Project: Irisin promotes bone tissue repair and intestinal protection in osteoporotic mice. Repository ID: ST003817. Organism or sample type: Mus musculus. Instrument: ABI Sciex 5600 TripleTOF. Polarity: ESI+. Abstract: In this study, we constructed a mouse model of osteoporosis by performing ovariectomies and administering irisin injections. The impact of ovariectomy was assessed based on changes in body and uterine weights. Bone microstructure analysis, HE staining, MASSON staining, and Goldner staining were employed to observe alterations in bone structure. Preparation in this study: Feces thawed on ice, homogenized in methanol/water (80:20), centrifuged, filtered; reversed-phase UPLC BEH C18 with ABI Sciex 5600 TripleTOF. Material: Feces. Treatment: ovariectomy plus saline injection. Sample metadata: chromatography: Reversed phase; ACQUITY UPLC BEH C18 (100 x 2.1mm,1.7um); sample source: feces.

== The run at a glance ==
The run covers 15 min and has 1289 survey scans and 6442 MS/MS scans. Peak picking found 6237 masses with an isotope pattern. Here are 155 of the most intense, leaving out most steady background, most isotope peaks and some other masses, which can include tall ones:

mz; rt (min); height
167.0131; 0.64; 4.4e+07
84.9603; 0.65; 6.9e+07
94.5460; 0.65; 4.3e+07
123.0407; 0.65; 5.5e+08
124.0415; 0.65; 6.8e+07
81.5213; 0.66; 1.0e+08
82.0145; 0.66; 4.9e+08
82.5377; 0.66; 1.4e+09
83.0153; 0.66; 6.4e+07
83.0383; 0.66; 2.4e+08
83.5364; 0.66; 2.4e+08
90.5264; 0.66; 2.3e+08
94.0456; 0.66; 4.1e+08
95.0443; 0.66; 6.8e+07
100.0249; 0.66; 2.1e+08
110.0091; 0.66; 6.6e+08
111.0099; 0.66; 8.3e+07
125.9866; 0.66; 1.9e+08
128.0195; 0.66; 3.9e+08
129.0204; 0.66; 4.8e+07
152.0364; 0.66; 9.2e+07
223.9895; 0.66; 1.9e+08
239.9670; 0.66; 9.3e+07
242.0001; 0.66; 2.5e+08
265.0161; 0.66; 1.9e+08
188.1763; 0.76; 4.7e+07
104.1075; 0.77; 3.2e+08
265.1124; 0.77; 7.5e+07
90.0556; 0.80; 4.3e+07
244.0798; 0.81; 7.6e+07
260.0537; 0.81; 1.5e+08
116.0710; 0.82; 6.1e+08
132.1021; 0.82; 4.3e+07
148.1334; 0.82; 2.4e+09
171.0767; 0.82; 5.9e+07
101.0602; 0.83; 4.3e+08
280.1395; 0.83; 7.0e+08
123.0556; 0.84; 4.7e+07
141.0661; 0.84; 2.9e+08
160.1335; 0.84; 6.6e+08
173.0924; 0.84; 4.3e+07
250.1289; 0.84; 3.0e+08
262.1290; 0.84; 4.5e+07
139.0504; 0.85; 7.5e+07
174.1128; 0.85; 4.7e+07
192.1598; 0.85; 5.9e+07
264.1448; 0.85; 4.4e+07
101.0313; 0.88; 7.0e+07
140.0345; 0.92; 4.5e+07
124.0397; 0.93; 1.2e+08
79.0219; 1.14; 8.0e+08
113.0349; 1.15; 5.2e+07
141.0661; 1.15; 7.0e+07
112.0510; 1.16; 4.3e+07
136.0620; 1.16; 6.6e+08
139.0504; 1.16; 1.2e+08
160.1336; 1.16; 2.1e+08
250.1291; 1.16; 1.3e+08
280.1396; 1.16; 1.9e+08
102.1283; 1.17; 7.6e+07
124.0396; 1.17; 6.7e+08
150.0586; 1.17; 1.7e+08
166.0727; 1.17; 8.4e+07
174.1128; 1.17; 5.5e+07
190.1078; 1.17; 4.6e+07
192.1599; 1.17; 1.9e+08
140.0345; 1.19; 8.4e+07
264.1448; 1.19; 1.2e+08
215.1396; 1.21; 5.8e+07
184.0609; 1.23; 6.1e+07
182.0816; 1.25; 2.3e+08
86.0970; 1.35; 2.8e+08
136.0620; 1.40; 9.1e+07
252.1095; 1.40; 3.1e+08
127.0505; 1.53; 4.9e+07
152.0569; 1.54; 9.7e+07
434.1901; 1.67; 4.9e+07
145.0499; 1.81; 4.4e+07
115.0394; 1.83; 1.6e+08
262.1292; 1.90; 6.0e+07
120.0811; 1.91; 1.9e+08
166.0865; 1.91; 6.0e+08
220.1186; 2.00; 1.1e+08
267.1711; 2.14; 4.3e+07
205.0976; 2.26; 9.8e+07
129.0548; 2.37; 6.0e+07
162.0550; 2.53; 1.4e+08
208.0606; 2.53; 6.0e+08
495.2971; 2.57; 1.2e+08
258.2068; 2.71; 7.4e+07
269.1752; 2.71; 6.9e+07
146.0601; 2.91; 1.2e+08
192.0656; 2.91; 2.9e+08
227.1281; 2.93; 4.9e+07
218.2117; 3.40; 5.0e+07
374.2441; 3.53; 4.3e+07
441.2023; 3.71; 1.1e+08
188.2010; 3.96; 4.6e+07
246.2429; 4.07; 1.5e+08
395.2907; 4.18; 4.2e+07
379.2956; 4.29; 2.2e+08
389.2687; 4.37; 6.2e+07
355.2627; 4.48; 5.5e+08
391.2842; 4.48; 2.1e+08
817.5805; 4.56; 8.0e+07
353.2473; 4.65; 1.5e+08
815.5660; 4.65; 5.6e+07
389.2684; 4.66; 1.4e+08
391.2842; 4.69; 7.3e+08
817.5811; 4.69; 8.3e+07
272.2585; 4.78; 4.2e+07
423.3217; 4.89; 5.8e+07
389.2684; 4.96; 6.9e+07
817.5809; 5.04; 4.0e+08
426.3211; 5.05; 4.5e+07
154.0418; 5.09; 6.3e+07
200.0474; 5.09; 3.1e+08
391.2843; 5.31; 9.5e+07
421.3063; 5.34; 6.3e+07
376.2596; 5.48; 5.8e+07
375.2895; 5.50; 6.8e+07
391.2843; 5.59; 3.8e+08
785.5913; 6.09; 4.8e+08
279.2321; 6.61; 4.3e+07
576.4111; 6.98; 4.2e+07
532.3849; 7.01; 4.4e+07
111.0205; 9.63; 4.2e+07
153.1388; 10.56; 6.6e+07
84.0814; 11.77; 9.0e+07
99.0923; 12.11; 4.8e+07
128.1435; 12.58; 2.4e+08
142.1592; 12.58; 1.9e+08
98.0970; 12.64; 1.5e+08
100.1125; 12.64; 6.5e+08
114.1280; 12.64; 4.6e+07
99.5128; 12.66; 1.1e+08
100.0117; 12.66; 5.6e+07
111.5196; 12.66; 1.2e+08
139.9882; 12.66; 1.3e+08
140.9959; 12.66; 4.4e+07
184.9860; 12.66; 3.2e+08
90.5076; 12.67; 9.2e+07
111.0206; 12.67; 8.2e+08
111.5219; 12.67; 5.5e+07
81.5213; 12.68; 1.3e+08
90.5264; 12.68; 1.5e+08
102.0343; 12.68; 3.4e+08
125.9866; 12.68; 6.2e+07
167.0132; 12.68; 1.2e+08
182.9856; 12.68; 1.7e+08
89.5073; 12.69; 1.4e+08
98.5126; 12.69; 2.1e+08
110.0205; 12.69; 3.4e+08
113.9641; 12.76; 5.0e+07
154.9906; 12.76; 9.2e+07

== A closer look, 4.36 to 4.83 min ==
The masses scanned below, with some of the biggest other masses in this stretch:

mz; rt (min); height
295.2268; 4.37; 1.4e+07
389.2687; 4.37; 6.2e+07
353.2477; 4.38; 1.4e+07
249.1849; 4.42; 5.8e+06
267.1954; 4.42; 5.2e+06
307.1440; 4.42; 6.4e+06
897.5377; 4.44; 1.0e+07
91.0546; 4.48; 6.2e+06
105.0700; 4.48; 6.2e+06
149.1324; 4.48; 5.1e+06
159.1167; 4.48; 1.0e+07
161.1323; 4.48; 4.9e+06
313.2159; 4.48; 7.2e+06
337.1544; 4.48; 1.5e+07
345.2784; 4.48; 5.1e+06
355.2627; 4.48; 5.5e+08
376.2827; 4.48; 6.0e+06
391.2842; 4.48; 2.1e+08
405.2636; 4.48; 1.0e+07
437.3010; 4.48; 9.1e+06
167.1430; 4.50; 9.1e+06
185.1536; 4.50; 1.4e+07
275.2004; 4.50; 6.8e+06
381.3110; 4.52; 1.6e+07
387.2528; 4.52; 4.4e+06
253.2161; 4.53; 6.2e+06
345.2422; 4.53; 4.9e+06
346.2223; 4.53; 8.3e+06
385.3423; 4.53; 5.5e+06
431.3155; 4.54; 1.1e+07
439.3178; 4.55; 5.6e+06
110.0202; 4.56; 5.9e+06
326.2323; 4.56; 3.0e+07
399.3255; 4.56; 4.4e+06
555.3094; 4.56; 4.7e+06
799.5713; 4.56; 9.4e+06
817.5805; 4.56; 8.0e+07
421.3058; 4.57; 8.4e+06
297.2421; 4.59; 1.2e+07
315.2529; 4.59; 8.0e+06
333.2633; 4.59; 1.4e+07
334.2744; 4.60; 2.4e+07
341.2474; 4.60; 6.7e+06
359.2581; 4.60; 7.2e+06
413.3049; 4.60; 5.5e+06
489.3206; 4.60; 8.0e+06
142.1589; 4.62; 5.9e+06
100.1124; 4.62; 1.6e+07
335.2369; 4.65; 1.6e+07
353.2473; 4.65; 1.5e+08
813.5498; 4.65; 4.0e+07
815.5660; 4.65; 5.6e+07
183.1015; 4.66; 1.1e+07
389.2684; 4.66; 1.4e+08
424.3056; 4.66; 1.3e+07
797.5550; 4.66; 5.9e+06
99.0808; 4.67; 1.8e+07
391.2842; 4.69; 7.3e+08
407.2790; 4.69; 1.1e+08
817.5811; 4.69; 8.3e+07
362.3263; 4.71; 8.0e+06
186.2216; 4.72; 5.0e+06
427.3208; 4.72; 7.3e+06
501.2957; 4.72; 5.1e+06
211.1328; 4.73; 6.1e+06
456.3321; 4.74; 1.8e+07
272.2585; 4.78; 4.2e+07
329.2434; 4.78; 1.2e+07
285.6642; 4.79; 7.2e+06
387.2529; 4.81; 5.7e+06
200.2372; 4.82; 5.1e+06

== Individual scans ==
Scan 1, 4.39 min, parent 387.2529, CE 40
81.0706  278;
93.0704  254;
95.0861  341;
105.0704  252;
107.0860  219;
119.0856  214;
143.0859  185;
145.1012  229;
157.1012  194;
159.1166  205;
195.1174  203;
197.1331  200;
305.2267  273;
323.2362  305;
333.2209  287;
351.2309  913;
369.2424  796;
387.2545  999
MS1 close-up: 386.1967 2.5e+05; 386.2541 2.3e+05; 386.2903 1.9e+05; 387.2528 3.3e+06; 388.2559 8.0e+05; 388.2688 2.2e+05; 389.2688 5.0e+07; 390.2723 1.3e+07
Precursor loses H2O to 369.2424, 3 H2O to 333.2209. Fragments: 369.2424 C24H33O3+, 333.2209 C24H29O+, 95.0861 C7H11+, 81.0706 C6H9+. Ion formula C24H35O4+; adduct and structure open.

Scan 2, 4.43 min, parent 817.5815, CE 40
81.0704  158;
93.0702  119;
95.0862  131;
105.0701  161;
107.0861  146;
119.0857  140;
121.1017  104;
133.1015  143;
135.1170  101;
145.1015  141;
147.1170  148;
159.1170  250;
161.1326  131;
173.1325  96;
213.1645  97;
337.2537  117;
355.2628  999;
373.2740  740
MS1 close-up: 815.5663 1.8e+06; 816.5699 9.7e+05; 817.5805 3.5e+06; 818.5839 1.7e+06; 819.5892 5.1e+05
Ion formula C48H81O10+; adduct and structure open. Likely class: Steroids and steroid derivatives.

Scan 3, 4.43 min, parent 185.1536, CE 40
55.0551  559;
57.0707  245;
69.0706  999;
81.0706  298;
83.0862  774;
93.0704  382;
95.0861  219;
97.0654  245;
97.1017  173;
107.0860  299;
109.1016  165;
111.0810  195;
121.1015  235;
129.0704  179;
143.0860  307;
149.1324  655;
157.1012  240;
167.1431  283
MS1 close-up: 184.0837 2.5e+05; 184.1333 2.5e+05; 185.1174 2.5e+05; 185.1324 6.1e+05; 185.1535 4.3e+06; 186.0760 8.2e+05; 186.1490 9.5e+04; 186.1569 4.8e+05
Ion formula C11H21O2+; adduct and structure open.

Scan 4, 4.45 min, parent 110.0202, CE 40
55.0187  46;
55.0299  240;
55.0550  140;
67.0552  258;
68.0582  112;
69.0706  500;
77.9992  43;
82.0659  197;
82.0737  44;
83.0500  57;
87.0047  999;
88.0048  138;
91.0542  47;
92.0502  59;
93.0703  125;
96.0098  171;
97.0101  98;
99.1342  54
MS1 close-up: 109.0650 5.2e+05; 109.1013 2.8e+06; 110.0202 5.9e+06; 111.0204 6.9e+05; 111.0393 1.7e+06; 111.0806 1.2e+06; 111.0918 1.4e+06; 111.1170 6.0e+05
Unassigned.

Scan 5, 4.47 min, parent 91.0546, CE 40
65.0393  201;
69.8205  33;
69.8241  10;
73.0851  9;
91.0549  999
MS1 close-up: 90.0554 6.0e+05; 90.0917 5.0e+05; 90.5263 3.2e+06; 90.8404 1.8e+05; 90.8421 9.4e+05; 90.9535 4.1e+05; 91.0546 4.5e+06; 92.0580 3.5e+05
Best ion formula, uncertain: C7H7+. The spectrum may be mixed.

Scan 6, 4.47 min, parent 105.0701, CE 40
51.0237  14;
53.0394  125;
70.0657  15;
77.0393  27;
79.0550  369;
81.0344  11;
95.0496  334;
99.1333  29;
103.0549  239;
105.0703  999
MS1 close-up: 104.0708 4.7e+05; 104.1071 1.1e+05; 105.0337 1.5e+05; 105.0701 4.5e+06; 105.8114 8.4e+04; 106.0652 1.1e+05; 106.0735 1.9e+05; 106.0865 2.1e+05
Comes out with scan 1, which has this ion among its fragments, so it may be a piece formed before the scan. Without that clue: Ion formula C8H9+; adduct and structure open.

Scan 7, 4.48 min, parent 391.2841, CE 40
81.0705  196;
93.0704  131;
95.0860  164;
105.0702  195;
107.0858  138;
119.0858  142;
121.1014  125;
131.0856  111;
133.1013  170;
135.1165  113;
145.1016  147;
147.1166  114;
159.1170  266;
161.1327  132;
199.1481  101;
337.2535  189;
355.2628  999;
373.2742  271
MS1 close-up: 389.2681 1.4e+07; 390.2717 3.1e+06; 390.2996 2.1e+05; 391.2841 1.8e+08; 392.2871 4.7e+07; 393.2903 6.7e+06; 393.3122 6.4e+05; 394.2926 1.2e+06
C24H39O4+; most likely C24H38O4 as [M+H]+. No structure assigned. Likely class: Steroids and steroid derivatives.
Ranked candidates for C24H38O4 [M+H]+: CC(CCC(=O)O)C1CCC2C3CC(=O)C4CC(O)CCC4(C)C3CCC12C: 0.09 | 3beta,7beta-Dihydroxychol-5-en-24-oic Acid, CC(CCC(=O)O)C1CCC2C3C(O)C=C4CC(O)CCC4(C)C3CCC12C: 0.05 | not listed: 0.86

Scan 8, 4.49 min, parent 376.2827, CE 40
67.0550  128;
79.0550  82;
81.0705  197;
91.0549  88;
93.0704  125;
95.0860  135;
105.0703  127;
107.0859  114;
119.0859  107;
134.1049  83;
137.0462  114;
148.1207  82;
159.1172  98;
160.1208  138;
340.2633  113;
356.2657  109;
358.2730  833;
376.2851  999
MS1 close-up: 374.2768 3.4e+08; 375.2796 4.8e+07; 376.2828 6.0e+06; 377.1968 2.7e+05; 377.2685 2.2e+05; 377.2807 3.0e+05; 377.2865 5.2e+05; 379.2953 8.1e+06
Precursor loses H2O to 358.2730, 2 H2O to 340.2633. Best ion formula, uncertain: C23H38NO3+.

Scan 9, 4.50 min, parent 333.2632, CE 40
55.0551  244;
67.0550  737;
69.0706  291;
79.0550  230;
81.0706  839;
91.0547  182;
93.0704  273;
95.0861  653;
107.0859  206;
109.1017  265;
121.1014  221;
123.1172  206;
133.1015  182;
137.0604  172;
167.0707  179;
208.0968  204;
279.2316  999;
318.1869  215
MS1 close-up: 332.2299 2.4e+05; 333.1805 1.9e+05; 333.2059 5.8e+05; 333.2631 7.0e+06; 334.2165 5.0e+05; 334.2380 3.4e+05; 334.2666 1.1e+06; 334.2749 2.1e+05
Fragments: 279.2316 C18H31O2+, 95.0861 C7H11+, 81.0706 C6H9+, 67.0550 C5H7+. C18H37O5+; most likely C18H36O5 as [M+H]+. No structure assigned. Likely class: Fatty Acyls.
Ranked candidates for C18H36O5 [M+H]+: CCCCCC(O)C(O)CC(O)CCCCCCCCC(=O)O (in silico): 0.05 | 9,10,13-trihydroxystearic acid, CCCCCC(O)CCC(O)C(O)CCCCCCCC(=O)O: 0.04 | 9,12,13-trihydroxyoctadecanoic acid, CCCCCC(O)C(O)CCC(O)CCCCCCCC(=O)O (in silico): 0.03 | not listed: 0.88

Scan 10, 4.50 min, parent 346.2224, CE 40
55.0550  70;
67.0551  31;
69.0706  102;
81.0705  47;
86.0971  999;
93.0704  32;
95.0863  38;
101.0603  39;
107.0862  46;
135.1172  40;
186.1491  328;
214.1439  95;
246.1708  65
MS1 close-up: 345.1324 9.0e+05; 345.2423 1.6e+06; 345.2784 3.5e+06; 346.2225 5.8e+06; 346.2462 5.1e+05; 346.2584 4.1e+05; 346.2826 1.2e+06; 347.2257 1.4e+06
Best ion formula, uncertain: C17H32NO6+.

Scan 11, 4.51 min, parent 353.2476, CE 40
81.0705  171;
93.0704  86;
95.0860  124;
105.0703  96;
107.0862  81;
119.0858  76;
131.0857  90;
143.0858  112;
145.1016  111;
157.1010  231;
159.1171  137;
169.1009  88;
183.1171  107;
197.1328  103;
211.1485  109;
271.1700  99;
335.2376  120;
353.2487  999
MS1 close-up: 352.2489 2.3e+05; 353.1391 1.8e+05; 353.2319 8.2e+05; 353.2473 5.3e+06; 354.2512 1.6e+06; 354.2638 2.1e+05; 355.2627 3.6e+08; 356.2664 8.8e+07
Best ion formula, uncertain: C24H33O2+. Likely class: Steroids and steroid derivatives.

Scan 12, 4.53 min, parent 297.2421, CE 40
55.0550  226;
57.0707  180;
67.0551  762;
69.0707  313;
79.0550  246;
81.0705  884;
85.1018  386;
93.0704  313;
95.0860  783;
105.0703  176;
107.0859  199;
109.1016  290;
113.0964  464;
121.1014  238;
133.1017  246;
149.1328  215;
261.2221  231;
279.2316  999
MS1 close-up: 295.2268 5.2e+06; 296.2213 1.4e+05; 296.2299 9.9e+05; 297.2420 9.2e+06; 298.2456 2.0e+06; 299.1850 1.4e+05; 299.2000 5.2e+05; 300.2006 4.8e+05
Ion formula C18H33O3+; adduct and structure open.

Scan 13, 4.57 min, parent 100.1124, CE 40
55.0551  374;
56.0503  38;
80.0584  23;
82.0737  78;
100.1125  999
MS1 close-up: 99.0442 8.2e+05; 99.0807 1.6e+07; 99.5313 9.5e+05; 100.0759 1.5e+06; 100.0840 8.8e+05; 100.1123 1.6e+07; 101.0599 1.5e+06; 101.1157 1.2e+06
Fragments: 56.0503 C3H6N+, 55.0551 C4H7+. C6H14N+; most likely C6H13N as [M+H]+. No structure assigned.
Ranked candidates for C6H13N [M+H]+: Hexamethyleneimine, C1CCCNCC1: 0.07 | Cyclohexylamine, NC1CCCCC1: 0.05 | CC1CCCCN1: 0.05 | not listed: 0.83

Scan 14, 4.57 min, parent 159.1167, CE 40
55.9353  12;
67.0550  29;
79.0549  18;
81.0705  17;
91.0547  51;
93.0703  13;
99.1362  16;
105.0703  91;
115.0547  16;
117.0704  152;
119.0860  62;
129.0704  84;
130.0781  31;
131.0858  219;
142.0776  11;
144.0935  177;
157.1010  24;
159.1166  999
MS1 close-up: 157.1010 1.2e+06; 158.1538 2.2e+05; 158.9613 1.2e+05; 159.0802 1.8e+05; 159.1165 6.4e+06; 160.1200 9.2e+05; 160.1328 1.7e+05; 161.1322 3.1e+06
Elutes with scan 7, whose fragments include this mass, so it may be a piece broken off in the ion source. From this scan alone: Peaks explained: 131.0858 C10H11+, 117.0704 C9H9+. Ion formula C12H15+; adduct and structure open. May be an in-source fragment.

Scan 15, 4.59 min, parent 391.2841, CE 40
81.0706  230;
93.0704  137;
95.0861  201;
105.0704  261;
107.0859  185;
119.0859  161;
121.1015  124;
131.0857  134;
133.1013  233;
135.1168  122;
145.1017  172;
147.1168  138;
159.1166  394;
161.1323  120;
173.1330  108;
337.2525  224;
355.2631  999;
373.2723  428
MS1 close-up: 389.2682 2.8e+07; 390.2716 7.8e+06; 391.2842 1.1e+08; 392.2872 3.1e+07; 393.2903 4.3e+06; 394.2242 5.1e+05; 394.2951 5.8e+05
C24H39O4+; most likely C24H38O4 as [M+H]+. No structure assigned.
Ranked candidates for C24H38O4 [M+H]+: CC(CCC(=O)O)C1CCC2C3CC(=O)C4CC(O)CCC4(C)C3CCC12C: 0.09 | 3beta,7beta-Dihydroxychol-5-en-24-oic Acid, CC(CCC(=O)O)C1CCC2C3C(O)C=C4CC(O)CCC4(C)C3CCC12C: 0.05 | not listed: 0.86

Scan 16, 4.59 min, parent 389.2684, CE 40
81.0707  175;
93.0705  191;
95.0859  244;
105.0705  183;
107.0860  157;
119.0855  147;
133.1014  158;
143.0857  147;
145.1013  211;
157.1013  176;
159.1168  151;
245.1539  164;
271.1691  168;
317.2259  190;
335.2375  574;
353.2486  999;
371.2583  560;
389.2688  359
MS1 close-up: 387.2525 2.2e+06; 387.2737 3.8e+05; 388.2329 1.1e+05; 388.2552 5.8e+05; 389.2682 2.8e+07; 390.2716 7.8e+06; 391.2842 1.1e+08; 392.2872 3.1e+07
Ion formula C24H37O4+; adduct and structure open.

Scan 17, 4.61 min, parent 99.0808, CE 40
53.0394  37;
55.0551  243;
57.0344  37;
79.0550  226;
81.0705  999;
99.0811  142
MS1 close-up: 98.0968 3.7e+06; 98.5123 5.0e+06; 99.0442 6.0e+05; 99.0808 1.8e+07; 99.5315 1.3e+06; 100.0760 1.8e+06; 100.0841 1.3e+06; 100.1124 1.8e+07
Assigned ions: 81.0705 C6H9+, 55.0551 C4H7+. Ion formula C6H11O+; adduct and structure open.

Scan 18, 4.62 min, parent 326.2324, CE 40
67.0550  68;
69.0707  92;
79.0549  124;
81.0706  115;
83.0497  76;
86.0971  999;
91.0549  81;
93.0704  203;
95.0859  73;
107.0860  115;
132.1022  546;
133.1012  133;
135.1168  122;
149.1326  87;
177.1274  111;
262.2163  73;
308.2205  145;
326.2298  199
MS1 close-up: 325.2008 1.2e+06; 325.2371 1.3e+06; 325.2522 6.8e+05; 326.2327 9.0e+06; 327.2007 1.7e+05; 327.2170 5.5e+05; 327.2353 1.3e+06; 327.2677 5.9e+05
Assigned ions: 132.1022 C6H14NO2+, 86.0971 C5H12N+. Level 3: related to the [M+H]+ ion of JA-L-Ile, CCC=CCC1C(=O)CCC1CC(=O)NC(C(=O)O)C(C)CC, with +H2 (+2.0157 Da). Ion C18H32NO4+, neutral C18H31NO4. Treat the relationship as a lead only.

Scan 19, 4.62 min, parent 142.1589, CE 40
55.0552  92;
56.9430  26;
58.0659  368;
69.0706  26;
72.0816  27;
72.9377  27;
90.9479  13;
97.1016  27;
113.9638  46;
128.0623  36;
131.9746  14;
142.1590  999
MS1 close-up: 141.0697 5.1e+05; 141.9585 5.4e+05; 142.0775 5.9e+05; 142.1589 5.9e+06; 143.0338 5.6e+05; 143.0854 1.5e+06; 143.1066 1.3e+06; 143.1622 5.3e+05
Ion formula C9H20N+; adduct and structure open.

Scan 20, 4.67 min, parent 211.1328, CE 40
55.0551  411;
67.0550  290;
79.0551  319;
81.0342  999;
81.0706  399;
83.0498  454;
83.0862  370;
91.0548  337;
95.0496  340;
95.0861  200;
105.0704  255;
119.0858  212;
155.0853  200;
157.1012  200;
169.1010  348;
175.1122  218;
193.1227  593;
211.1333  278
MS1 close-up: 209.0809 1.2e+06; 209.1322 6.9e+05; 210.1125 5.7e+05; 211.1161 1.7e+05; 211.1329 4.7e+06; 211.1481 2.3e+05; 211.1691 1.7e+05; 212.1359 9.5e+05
Ion formula C12H19O3+; adduct and structure open.

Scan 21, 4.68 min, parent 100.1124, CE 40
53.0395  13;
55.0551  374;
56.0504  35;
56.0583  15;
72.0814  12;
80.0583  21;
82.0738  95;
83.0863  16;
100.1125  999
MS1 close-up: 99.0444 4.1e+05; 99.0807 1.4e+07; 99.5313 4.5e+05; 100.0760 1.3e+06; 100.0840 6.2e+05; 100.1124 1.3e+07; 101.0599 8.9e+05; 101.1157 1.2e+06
Ion formula C6H14N+; adduct and structure open.

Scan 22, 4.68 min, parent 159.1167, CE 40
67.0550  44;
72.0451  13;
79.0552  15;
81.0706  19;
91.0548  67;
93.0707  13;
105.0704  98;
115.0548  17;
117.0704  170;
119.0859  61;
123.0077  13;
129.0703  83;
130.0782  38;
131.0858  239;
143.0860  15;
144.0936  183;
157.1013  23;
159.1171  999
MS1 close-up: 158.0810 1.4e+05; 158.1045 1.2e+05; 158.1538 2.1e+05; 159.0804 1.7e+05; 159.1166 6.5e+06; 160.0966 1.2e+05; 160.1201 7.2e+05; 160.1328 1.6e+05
This mass peaks at the same time as that of scan 7, which has this ion among its fragments, so it may be a piece formed before the scan. Without that clue: Ion formula C12H15+; adduct and structure open. May be an in-source fragment.

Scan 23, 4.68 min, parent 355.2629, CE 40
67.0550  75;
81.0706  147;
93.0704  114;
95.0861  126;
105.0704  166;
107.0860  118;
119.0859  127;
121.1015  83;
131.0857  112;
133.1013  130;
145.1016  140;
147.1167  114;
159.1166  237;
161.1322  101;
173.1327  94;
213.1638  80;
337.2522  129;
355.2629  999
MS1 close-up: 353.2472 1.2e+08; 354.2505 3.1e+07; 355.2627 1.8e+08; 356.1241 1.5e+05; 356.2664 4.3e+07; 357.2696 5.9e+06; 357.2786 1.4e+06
This mass peaks at the same time as that of scan 7, and the two masses fit one molecule, C24H38O4, as [M+H]+ there and [M+H-2H2O]+ here. The ion is then C24H35O2+.

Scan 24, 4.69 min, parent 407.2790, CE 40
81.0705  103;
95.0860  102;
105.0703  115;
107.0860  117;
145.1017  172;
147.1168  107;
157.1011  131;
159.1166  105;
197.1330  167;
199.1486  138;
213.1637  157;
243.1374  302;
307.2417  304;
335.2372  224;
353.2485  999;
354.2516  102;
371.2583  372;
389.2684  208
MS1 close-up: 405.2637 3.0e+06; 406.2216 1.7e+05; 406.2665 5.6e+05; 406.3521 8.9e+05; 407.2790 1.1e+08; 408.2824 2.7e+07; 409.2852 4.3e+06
3-alpha-7-beta-12-keto, C24H38O5, [M+H]+, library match (level 2). SMILES CC(CCC(=O)O)C1CCC2C3C(O)CC4CC(O)CCC4(C)C3CC(=O)C12C No standard was run, so an isomer is possible.

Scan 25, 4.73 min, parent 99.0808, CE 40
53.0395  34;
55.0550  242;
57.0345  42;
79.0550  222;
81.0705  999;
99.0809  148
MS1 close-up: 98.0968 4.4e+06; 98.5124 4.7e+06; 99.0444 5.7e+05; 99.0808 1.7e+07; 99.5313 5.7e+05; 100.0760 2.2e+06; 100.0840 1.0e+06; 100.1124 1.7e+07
Ion formula C6H11O+; adduct and structure open.

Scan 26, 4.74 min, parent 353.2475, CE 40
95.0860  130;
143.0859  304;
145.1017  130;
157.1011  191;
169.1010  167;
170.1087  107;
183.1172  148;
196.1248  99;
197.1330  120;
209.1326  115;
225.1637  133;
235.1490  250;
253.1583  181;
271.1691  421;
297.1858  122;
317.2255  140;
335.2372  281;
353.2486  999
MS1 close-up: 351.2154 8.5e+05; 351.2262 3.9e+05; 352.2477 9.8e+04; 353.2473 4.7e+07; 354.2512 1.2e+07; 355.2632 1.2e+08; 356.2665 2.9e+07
Appears at about the same time as scan 16, whose fragments include this mass, so it may be a piece formed before the scan. Without that clue: Ion formula C24H33O2+; adduct and structure open. May be an in-source fragment.

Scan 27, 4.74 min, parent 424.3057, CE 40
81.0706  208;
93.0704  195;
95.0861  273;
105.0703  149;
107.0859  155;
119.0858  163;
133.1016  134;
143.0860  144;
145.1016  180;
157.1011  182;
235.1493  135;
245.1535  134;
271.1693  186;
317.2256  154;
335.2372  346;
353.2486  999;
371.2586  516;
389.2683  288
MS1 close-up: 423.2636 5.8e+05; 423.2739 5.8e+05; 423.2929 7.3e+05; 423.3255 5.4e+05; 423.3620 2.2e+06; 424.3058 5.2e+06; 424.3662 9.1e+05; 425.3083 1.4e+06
Comes out with scan 24, and the two masses fit one molecule, C24H38O5, as [M+H]+ there and [M+NH4]+ here. That would make the ion C24H42NO5+.

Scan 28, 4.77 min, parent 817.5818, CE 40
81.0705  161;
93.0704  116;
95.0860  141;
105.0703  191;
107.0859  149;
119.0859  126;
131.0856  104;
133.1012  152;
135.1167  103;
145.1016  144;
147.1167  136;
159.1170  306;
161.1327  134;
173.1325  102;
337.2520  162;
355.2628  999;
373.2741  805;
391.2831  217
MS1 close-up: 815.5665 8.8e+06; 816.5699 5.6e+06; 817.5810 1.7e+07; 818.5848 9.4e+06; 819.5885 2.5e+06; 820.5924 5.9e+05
Ion formula C48H81O10+; adduct and structure open.

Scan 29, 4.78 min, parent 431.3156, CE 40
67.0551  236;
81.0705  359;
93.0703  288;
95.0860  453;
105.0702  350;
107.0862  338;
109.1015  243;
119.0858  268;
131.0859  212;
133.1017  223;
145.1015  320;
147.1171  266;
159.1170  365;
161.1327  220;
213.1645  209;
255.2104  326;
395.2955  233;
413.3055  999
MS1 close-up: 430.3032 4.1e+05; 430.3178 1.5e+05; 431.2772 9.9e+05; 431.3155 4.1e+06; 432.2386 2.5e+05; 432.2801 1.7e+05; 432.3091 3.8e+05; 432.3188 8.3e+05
Ion formula C27H43O4+; adduct and structure open. Likely class: Steroids and steroid derivatives.

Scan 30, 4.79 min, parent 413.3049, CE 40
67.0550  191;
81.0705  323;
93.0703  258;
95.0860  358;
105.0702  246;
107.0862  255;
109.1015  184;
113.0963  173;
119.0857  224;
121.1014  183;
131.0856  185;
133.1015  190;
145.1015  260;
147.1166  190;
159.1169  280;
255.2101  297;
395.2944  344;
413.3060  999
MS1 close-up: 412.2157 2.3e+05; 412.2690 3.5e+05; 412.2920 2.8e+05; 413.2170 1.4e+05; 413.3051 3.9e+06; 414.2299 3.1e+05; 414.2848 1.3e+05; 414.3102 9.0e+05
Level 3: related to the [M+H]+ ion of Dehydroeburicoic acid, C=C(CCC(C(=O)O)C1CCC2(C)C3=CCC4C(C)(CCC(O)C4(C)C)C3=CCC12C)C(C)C, with -C4H8 (-56.0626 Da). Likely C27H40O3, observed as [M+H]+. The link is tentative.

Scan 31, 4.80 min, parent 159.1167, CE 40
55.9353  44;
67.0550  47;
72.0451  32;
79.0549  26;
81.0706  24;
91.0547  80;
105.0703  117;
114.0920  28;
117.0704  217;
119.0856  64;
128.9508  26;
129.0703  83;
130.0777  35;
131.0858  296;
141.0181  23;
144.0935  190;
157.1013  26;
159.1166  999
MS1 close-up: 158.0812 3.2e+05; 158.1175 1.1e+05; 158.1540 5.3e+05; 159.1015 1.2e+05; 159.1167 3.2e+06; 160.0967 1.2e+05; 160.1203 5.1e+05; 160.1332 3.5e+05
This mass peaks at the same time as that of scan 7, which has this ion among its fragments, so it may be a piece broken off in the ion source. From this scan alone: Peaks explained: 131.0858 C10H11+, 129.0703 C10H9+, 117.0704 C9H9+, 105.0703 C8H9+. Ion formula C12H15+; adduct and structure open.

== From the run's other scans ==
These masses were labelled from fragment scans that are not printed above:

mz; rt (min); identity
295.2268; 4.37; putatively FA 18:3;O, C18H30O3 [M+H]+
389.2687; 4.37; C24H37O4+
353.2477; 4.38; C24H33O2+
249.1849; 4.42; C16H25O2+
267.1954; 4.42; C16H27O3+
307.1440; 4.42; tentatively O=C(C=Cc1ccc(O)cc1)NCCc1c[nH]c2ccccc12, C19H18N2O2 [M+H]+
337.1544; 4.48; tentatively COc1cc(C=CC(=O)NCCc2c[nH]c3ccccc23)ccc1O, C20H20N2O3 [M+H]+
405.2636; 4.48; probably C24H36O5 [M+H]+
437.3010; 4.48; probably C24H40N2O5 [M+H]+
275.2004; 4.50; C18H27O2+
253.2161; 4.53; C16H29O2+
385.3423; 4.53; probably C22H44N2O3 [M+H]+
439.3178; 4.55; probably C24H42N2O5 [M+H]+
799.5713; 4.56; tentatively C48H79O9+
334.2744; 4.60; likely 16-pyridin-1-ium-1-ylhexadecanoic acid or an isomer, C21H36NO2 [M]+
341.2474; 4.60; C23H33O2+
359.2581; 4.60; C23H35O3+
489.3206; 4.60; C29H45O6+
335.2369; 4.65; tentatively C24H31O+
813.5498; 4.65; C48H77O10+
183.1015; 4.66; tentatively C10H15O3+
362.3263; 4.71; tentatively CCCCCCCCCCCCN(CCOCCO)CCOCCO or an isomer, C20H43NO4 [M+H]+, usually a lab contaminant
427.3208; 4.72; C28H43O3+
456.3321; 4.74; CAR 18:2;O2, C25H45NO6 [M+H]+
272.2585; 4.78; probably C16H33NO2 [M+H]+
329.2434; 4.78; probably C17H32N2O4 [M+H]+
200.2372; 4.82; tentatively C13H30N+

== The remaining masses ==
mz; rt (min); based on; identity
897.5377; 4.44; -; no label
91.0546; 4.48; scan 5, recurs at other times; tentatively C7H7+ (the spectrum may be mixed) (perhaps background, or a peak's tail)
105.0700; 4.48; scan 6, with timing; C8H9+, probably an in-source fragment of the molecule that gives 159.1167 (C12H15+)
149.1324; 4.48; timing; probably [M+H-2H2O]+ of the molecule that gives 185.1536 (C11H20O2)
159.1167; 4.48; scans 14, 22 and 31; C12H15+
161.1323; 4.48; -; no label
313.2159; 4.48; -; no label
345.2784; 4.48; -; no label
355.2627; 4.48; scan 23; C24H35O2+
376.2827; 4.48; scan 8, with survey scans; probably an isotope peak of 373.2735, and not the ion that its scan alone suggests
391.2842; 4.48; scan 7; probably C24H38O4 [M+H]+
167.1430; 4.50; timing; probably [M+H-H2O]+ of the molecule that gives 185.1536 (C11H20O2)
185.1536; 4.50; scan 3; C11H21O2+, which with 167.1430 and 149.1324 fits [M+H]+ of C11H20O2
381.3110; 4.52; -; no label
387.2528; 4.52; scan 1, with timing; probably [M+H-H2O]+ of the molecule that gives 405.2636 (C24H36O5)
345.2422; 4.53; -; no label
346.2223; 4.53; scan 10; tentatively C17H32NO6+
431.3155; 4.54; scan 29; C27H43O4+
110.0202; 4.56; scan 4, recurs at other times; no label (perhaps background, or a peak's tail)
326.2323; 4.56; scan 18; probably C18H31NO4 [M+H]+
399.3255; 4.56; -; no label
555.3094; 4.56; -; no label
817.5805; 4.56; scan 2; C48H81O10+
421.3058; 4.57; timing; probably [M+H-H2O]+ of the molecule that gives 439.3178 (C24H42N2O5)
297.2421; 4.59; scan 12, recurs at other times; C18H33O3+ (perhaps background, or a peak's tail)
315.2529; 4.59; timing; probably [M+H-H2O]+ of the molecule that gives 333.2633 (C18H36O5)
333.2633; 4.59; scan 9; probably C18H36O5 [M+H]+
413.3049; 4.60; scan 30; probably C27H40O3 [M+H]+
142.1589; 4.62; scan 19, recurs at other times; C9H20N+ (perhaps background, or a peak's tail)
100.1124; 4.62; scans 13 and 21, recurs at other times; probably C6H13N [M+H]+ (perhaps background, or a peak's tail)
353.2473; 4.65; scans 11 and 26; tentatively C24H33O2+
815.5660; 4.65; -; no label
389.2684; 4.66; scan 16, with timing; probably [M+H-H2O]+ of the molecule that gives 407.2790 (putatively 3-alpha-7-beta-12-keto)
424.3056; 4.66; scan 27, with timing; probably [M+NH4]+ of the molecule that gives 407.2790 (putatively 3-alpha-7-beta-12-keto)
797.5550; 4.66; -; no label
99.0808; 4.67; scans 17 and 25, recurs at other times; C6H11O+ (perhaps background, or a peak's tail)
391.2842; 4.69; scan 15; probably C24H38O4 [M+H]+
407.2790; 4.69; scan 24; putatively 3-alpha-7-beta-12-keto, C24H38O5 [M+H]+
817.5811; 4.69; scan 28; C48H81O10+
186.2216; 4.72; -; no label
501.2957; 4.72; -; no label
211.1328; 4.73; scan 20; C12H19O3+
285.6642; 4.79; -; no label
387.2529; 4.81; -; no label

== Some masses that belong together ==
- At 4.48 min, 2 masses probably come from one molecule, C24H36O5: 405.2636 [M+H]+ and 387.2528 [M+H-H2O]+.
- At 4.50 min, 3 masses probably come from one molecule, C11H20O2: 185.1536 [M+H]+, 167.1430 [M+H-H2O]+ and 149.1324 [M+H-2H2O]+.
- At 4.55 min, 2 masses probably come from one molecule, C24H42N2O5: 439.3178 [M+H]+ and 421.3058 [M+H-H2O]+.
- At 4.59 min, 2 masses probably come from one molecule, C18H36O5: 333.2633 [M+H]+ and 315.2529 [M+H-H2O]+.
- At 4.69 min, 3 masses probably come from one molecule, putatively 3-alpha-7-beta-12-keto (C24H38O5): 407.2790 [M+H]+, 424.3056 [M+NH4]+ and 389.2684 [M+H-H2O]+.